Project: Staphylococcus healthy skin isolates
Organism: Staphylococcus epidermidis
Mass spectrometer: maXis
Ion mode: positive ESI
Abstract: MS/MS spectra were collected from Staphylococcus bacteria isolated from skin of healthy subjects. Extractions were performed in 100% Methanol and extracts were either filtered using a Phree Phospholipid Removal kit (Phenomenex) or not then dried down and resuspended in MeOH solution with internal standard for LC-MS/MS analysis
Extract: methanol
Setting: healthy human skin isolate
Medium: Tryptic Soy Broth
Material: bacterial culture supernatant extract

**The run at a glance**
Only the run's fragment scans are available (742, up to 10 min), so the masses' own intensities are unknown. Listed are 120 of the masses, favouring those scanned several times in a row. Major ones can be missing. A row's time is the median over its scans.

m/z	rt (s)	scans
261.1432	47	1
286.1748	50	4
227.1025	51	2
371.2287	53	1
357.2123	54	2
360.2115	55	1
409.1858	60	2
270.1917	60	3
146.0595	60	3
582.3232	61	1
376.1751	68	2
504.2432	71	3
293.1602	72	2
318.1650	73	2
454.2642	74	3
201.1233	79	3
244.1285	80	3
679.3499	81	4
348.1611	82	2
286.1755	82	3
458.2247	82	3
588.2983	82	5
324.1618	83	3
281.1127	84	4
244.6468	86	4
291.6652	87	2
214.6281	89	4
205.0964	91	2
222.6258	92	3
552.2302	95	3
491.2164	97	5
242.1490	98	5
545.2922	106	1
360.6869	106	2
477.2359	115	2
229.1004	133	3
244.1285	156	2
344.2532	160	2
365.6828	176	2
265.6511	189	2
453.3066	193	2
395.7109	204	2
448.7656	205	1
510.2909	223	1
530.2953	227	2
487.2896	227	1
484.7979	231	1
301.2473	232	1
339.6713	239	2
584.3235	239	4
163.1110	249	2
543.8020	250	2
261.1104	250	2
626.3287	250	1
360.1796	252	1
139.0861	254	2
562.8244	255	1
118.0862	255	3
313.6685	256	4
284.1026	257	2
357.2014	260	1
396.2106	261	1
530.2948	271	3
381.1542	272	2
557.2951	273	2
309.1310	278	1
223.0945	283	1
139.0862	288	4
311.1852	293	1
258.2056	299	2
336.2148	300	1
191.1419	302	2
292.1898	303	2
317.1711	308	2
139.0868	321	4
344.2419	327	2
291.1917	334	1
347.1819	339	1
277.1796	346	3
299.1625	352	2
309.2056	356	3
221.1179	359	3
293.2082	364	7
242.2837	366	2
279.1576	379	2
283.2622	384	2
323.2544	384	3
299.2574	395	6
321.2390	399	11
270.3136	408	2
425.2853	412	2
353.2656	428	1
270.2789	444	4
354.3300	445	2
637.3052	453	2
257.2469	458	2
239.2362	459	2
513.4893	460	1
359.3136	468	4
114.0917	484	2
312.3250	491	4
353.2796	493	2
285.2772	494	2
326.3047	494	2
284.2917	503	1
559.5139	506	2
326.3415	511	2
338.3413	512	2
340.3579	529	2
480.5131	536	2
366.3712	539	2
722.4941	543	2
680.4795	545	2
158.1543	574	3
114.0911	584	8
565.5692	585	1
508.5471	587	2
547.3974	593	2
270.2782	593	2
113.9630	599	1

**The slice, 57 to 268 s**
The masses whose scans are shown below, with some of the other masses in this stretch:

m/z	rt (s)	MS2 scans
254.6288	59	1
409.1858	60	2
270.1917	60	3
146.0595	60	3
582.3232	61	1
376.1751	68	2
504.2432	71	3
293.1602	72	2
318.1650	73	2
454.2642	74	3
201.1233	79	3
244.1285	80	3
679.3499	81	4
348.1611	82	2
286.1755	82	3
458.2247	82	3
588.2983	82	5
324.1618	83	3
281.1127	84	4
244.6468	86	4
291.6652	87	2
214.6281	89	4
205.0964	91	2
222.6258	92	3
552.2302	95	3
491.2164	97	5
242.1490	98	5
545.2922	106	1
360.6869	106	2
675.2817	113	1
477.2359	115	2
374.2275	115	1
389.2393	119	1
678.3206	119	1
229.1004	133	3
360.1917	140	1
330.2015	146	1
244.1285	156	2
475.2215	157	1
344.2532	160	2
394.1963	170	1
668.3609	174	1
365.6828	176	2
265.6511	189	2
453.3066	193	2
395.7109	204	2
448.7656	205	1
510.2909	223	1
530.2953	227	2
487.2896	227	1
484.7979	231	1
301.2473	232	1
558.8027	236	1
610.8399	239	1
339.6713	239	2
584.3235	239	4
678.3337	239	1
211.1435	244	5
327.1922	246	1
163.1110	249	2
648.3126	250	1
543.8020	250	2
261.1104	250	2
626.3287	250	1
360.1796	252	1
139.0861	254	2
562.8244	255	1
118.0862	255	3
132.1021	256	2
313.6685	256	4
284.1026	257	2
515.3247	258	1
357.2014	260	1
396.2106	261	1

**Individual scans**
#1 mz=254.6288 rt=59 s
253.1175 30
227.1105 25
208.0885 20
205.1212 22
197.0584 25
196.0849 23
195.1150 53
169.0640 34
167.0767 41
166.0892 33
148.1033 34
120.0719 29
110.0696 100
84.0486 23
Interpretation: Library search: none. No confident formula.

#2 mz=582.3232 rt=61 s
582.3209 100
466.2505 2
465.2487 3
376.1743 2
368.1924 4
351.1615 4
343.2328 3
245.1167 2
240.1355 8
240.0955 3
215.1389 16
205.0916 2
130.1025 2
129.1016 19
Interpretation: C26H44N7O8+; most likely C26H43N7O8 as [M+H]+. No structure assigned. Confidence 0.93. Likely class: Polypeptides.
Chance of each structure for C26H43N7O8 [M+H]+:
  CC(C)C(NC(=O)C1CCCN1C(=O)C(CCCCN)NC(=O)C(CCC(N)=O)NC(=O)C1CCC(=O)N1)C(=O)O (in silico) 0.17
  something else 0.83
Fragment ions:
  m/z 582.3209 C26H44N7O8+ (precursor)
  m/z 351.1615 C11H23N6O7+
  m/z 215.1389 C10H19N2O3+
  m/z 205.0916 C6H13N4O4+
  m/z 129.1016 C6H13N2O+

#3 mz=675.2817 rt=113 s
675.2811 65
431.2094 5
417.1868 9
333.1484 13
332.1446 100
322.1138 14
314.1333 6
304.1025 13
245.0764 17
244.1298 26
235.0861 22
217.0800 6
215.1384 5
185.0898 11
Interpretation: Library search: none. Ranked ion formulas (unconfirmed): C26H47N2O18+, score 0.14.

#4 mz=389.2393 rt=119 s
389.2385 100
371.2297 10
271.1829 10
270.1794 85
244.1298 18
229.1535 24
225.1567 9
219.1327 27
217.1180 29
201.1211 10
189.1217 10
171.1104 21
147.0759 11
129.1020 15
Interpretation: C17H33N4O6+; most likely C17H32N4O6 as [M+H]+. No structure assigned. Confidence 0.96.
Chance of each structure for C17H32N4O6 [M+H]+:
  CC(N)C(=O)NC(C(=O)NC(C(=O)NC(C(=O)O)C(C)O)C(C)C)C(C)C 0.06
  CC(C)CC(N)C(=O)NCC(=O)NC(C(=O)NC(C(=O)O)C(C)O)C(C)C (in silico) 0.04
  something else 0.90
Fragment ions:
  m/z 389.2385 C17H33N4O6+ (precursor)
  m/z 371.2297 C17H31N4O5+ (loss of H2O)
  m/z 270.1794 C13H24N3O3+
  m/z 244.1298 C10H18N3O4+
  m/z 229.1535 C11H21N2O3+
  m/z 225.1567 C7H21N4O4+
  m/z 219.1327 C9H19N2O4+
  m/z 217.1180 C9H17N2O4+
  m/z 201.1211 C9H17N2O3+
  m/z 189.1217 C8H17N2O3+
  m/z 147.0759 C5H11N2O3+
  m/z 129.1020 C6H13N2O+

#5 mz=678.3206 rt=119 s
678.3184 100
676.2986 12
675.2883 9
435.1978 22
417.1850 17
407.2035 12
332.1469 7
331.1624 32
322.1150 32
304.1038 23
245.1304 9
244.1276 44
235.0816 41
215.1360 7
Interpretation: Tentative composition C29H44N9O10+. A better scan would help confirm this. Confidence 0.78.

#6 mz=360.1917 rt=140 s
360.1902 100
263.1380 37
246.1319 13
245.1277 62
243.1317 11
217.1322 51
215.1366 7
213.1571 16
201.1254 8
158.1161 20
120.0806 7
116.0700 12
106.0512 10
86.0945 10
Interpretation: C19H26N3O4+; most likely C19H25N3O4 as [M+H]+. No structure assigned. Confidence 0.93.
Chance of each structure for C19H25N3O4 [M+H]+:
  Pro-Phe-Pro, O=C(NC(Cc1ccccc1)C(=O)N1CCCC1C(=O)O)C1CCCN1 0.53
  Phe-Pro-Pro, NC(Cc1ccccc1)C(=O)N1CCCC1C(=O)N1CCCC1C(=O)O 0.10
  something else 0.37
Fragment ions:
  m/z 360.1902 C19H26N3O4+ (precursor)
  m/z 263.1380 C14H19N2O3+ (loss of C5H7NO)
  m/z 245.1277 C14H17N2O2+
  m/z 243.1317 C11H19N2O4+
  m/z 217.1322 C13H17N2O+
  m/z 215.1366 C10H19N2O3+
  m/z 213.1571 C11H21N2O2+
  m/z 158.1161 C8H16NO2+
  m/z 120.0806 C8H10N+
  m/z 116.0700 C5H10NO2+
  m/z 106.0512 C3H8NO3+
  m/z 86.0945 C5H12N+

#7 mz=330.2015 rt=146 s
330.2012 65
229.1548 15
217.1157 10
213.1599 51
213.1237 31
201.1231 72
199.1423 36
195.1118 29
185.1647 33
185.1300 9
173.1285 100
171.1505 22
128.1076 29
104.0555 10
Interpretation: C15H28N3O5+; most likely C15H27N3O5 as [M+H]+. No structure assigned. Confidence 0.98.
Fragment ions:
  m/z 330.2012 C15H28N3O5+ (precursor)
  m/z 229.1548 C11H21N2O3+
  m/z 217.1157 C9H17N2O4+
  m/z 213.1599 C11H21N2O2+
  m/z 213.1237 C10H17N2O3+
  m/z 201.1231 C9H17N2O3+
  m/z 199.1423 C10H19N2O2+
  m/z 195.1118 C10H15N2O2+
  m/z 185.1647 C10H21N2O+
  m/z 185.1300 C9H17N2O2+
  m/z 173.1285 C8H17N2O2+
  m/z 171.1505 C9H19N2O+
  m/z 128.1076 C7H14NO+

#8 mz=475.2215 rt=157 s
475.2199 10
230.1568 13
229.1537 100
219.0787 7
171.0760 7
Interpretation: The ion is C20H35N4O7S+. Confidence 1.00.
Fragment ions:
  m/z 475.2199 C20H35N4O7S+ (precursor)
  m/z 229.1537 C11H21N2O3+
  m/z 171.0760 C7H11N2O3+

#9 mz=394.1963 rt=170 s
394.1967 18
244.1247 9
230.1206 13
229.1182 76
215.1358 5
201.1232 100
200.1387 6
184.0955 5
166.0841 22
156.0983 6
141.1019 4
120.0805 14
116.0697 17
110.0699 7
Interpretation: C19H28N3O6+; most likely C19H27N3O6 as [M+H]+. No structure assigned. Confidence 0.95.
Chance of each structure for C19H27N3O6 [M+H]+:
  Asp-Ile-Phe, CCC(C)C(NC(=O)C(N)CC(=O)O)C(=O)NC(Cc1ccccc1)C(=O)O 0.06
  Asp-Leu-Phe, CC(C)CC(NC(=O)C(N)CC(=O)O)C(=O)NC(Cc1ccccc1)C(=O)O 0.04
  something else 0.90
Fragment ions:
  m/z 394.1967 C19H28N3O6+ (precursor)
  m/z 229.1182 C10H17N2O4+
  m/z 201.1232 C9H17N2O3+
  m/z 200.1387 C9H18N3O2+
  m/z 184.0955 C9H14NO3+
  m/z 141.1019 C7H13N2O+
  m/z 120.0805 C8H10N+
  m/z 116.0697 C5H10NO2+
  m/z 110.0699 C5H8N3+

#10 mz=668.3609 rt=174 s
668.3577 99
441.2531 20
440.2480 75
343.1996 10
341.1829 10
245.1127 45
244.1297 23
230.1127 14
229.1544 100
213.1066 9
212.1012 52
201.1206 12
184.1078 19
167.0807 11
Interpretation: C30H50N7O10+; most likely C30H49N7O10 as [M+H]+. No structure assigned. Confidence 0.94. Likely class: Peptidomimetics.
Fragment ions:
  m/z 668.3577 C30H50N7O10+ (precursor)
  m/z 229.1544 C11H21N2O3+
  m/z 184.1078 C8H14N3O2+
  m/z 167.0807 C8H11N2O2+

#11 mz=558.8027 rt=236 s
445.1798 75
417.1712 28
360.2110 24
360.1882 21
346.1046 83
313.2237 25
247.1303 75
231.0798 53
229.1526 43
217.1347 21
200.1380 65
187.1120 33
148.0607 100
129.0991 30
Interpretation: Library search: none. No confident formula.

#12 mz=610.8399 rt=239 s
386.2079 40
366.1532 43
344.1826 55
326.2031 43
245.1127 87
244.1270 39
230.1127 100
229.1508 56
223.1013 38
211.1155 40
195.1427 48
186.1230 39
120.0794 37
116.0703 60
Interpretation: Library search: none. No confident formula. Fragments with one fitting formula: 116.0703 C5H10NO2+.

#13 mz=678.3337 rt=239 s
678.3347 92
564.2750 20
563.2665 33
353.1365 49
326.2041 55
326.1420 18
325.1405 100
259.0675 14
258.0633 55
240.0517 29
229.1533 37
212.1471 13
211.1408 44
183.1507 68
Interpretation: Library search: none. No confident formula.

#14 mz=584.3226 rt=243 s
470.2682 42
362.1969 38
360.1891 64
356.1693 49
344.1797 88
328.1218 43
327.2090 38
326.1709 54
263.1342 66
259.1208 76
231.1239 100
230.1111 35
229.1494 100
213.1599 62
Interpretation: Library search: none. No confident formula.

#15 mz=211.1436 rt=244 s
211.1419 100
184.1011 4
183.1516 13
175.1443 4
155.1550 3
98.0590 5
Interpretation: Tentative composition C11H19N2O2+.

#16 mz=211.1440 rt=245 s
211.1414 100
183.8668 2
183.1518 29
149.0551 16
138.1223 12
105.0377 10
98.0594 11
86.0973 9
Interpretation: C11H19N2O2+; most likely C11H18N2O2 as [M+H]+. No structure assigned.

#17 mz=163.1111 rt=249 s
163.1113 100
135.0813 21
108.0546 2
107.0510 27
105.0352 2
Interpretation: The ion is C11H15O+. A better scan would help confirm this.

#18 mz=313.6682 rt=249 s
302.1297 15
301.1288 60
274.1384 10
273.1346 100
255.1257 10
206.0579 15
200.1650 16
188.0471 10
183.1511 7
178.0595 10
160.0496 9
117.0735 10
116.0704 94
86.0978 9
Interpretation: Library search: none. No confident formula. Fragments with one fitting formula: 86.0978 C5H12N+.

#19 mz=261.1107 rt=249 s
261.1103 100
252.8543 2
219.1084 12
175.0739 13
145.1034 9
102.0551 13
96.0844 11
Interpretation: Tentative composition C15H17O4+. A better scan would help confirm this.

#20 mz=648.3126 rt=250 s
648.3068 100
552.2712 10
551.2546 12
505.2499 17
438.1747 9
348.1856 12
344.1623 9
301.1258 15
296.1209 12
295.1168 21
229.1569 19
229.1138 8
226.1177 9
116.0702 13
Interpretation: C31H43N7NaO7+; most likely C31H43N7O7 as [M+Na]+. No structure assigned. Another ion of the same compound would help confirm this. Confidence 0.79.
Fragment ions:
  m/z 648.3068 C31H43N7NaO7+ (precursor)
  m/z 116.0702 C5H10NO2+

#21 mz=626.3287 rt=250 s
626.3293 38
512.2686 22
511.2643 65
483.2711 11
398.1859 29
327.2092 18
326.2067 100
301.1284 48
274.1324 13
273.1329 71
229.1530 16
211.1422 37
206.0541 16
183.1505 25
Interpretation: Elutes with scan 20, and the two masses fit one molecule, C31H43N7O7, as [M+Na]+ there and [M+H]+ here. That would make the ion C31H44N7O7+.
Fragment ions:
  m/z 626.3293 C31H44N7O7+ (precursor)
  m/z 229.1530 C11H21N2O3+
  m/z 183.1505 C10H19N2O+

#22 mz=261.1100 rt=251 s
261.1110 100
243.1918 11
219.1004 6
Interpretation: Tentative composition C15H17O4+. A better scan would help confirm this.

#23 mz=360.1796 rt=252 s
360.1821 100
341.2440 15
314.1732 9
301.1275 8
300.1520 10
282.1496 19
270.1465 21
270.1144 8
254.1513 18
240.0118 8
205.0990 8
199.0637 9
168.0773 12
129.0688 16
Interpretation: Tentative composition C20H26NO5+. A better scan would help confirm this. Confidence 0.79.
Fragment ions:
  m/z 360.1821 C20H26NO5+ (precursor)
  m/z 314.1732 C19H24NO3+ (loss of CH2O2)
  m/z 282.1496 C18H20NO2+ (loss of C2H6O3)
  m/z 270.1465 C17H20NO2+ (loss of C3H6O3)
  m/z 270.1144 C16H16NO3+ (loss of C4H10O2)
  m/z 129.0688 C10H9+

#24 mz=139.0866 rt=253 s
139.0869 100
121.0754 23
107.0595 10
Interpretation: The ion is C7H11N2O+. A better scan would help confirm this. Confidence 0.95.
Fragment ions:
  m/z 139.0869 C7H11N2O+ (precursor)
  m/z 121.0754 C7H9N2+ (loss of H2O)
  m/z 107.0595 C6H7N2+ (loss of CH4O)

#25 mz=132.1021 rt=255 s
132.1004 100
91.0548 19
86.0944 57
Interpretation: C6H14NO2+; most likely C6H13NO2 as [M+H]+. No structure assigned. Confidence 0.82. Likely class: Carboxylic acids and derivatives. A better scan would help confirm this.
Fragment ions:
  m/z 132.1004 C6H14NO2+ (precursor)
  m/z 86.0944 C5H12N+ (loss of CH2O2)

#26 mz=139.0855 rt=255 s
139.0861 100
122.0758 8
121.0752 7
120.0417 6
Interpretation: The ion is C7H11N2O+. A better scan would help confirm this.

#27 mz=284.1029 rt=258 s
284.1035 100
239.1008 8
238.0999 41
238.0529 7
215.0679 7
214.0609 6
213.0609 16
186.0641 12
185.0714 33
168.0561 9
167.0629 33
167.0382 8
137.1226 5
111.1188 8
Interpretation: C15H14N3O3+; most likely C15H13N3O3 as [M+H]+. No structure assigned. A better scan would help confirm this. Confidence 0.81.
Chance of each structure for C15H13N3O3 [M+H]+:
  2-(9H-pyrido[3,4-b]indole-3-carbonylamino)propanoic acid, CC(NC(=O)c1cc2c(cn1)[nH]c1ccccc12)C(=O)O 0.21
  CC(NC(=O)c1nccc2c1[nH]c1ccccc12)C(=O)O (in silico) 0.03
  something else 0.76
Fragment ions:
  m/z 284.1035 C15H14N3O3+ (precursor)
  m/z 238.0999 C14H12N3O+ (loss of CH2O2)
  m/z 214.0609 C11H8N3O2+ (loss of C4H6O)
  m/z 186.0641 C10H8N3O+ (loss of C5H6O2)
  m/z 185.0714 C11H9N2O+ (loss of C4H5NO2)
  m/z 168.0561 C10H6N3+

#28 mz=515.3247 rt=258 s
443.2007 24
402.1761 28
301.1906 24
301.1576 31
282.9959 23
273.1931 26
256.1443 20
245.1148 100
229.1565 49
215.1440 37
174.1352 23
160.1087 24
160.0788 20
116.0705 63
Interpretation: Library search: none. No confident formula. Fragments with one fitting formula: 116.0705 C5H10NO2+.

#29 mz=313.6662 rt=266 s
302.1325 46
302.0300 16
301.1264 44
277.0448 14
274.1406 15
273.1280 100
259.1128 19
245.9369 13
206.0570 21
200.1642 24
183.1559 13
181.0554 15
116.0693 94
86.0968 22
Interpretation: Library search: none. No confident formula. Fragments with one fitting formula: 86.0968 C5H12N+. Possible markers: 86.0968 (leucine or isoleucine immonium).

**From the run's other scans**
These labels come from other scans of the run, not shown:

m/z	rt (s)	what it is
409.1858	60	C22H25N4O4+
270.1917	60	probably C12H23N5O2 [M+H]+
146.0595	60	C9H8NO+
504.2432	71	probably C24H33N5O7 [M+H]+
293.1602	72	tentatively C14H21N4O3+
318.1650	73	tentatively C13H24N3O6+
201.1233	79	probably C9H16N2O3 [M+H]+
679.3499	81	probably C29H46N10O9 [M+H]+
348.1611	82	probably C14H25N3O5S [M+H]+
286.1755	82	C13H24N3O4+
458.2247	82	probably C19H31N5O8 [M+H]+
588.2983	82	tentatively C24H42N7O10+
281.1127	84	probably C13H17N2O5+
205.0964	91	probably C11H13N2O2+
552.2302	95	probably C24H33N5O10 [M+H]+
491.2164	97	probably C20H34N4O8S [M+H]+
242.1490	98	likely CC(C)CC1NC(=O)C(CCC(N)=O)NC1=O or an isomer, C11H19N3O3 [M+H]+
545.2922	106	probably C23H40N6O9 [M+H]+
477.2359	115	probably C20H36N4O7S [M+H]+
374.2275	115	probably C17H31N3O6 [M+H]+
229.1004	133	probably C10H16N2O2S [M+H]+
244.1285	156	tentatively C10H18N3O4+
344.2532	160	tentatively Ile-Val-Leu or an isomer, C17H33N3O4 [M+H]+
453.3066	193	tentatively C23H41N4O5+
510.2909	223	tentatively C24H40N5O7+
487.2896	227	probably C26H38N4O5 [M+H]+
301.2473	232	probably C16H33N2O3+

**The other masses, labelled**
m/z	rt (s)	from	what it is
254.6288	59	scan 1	unknown
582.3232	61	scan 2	probably C26H43N7O8 [M+H]+
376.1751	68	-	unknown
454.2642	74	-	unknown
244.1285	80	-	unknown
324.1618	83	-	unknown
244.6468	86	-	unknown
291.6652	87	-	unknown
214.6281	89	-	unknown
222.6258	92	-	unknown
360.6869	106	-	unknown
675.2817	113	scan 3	unknown
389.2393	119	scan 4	probably C17H32N4O6 [M+H]+
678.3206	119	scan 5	tentatively C29H44N9O10+
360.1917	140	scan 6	probably C19H25N3O4 [M+H]+
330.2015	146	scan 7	probably C15H27N3O5 [M+H]+
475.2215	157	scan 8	C20H35N4O7S+
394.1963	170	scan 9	probably C19H27N3O6 [M+H]+
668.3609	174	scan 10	probably C30H49N7O10 [M+H]+
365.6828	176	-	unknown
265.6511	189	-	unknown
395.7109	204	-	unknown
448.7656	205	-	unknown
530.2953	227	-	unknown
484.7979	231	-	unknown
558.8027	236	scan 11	unknown
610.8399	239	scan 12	unknown
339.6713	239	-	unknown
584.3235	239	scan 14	unknown
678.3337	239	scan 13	unknown
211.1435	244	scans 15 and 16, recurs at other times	probably C11H18N2O2 [M+H]+ (perhaps background, or a peak's tail)
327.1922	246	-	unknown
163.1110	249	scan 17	probably C11H15O+
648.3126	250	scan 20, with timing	probably [M+Na]+ of the molecule that gives 626.3287 (C31H43N7O7)
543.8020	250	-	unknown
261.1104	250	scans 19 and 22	tentatively C15H17O4+
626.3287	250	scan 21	probably C31H43N7O7 [M+H]+
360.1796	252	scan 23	tentatively C20H26NO5+
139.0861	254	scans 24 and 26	probably C7H11N2O+
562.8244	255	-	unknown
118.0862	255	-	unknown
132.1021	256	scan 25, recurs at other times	probably C6H13NO2 [M+H]+ (perhaps background, or a peak's tail)
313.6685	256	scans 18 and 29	unknown
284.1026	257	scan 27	probably C15H13N3O3 [M+H]+
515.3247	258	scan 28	unknown
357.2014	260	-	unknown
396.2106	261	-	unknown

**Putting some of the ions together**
- At 250 s, 2 masses probably come from one molecule, C31H43N7O7: 626.3287 [M+H]+ and 648.3126 [M+Na]+.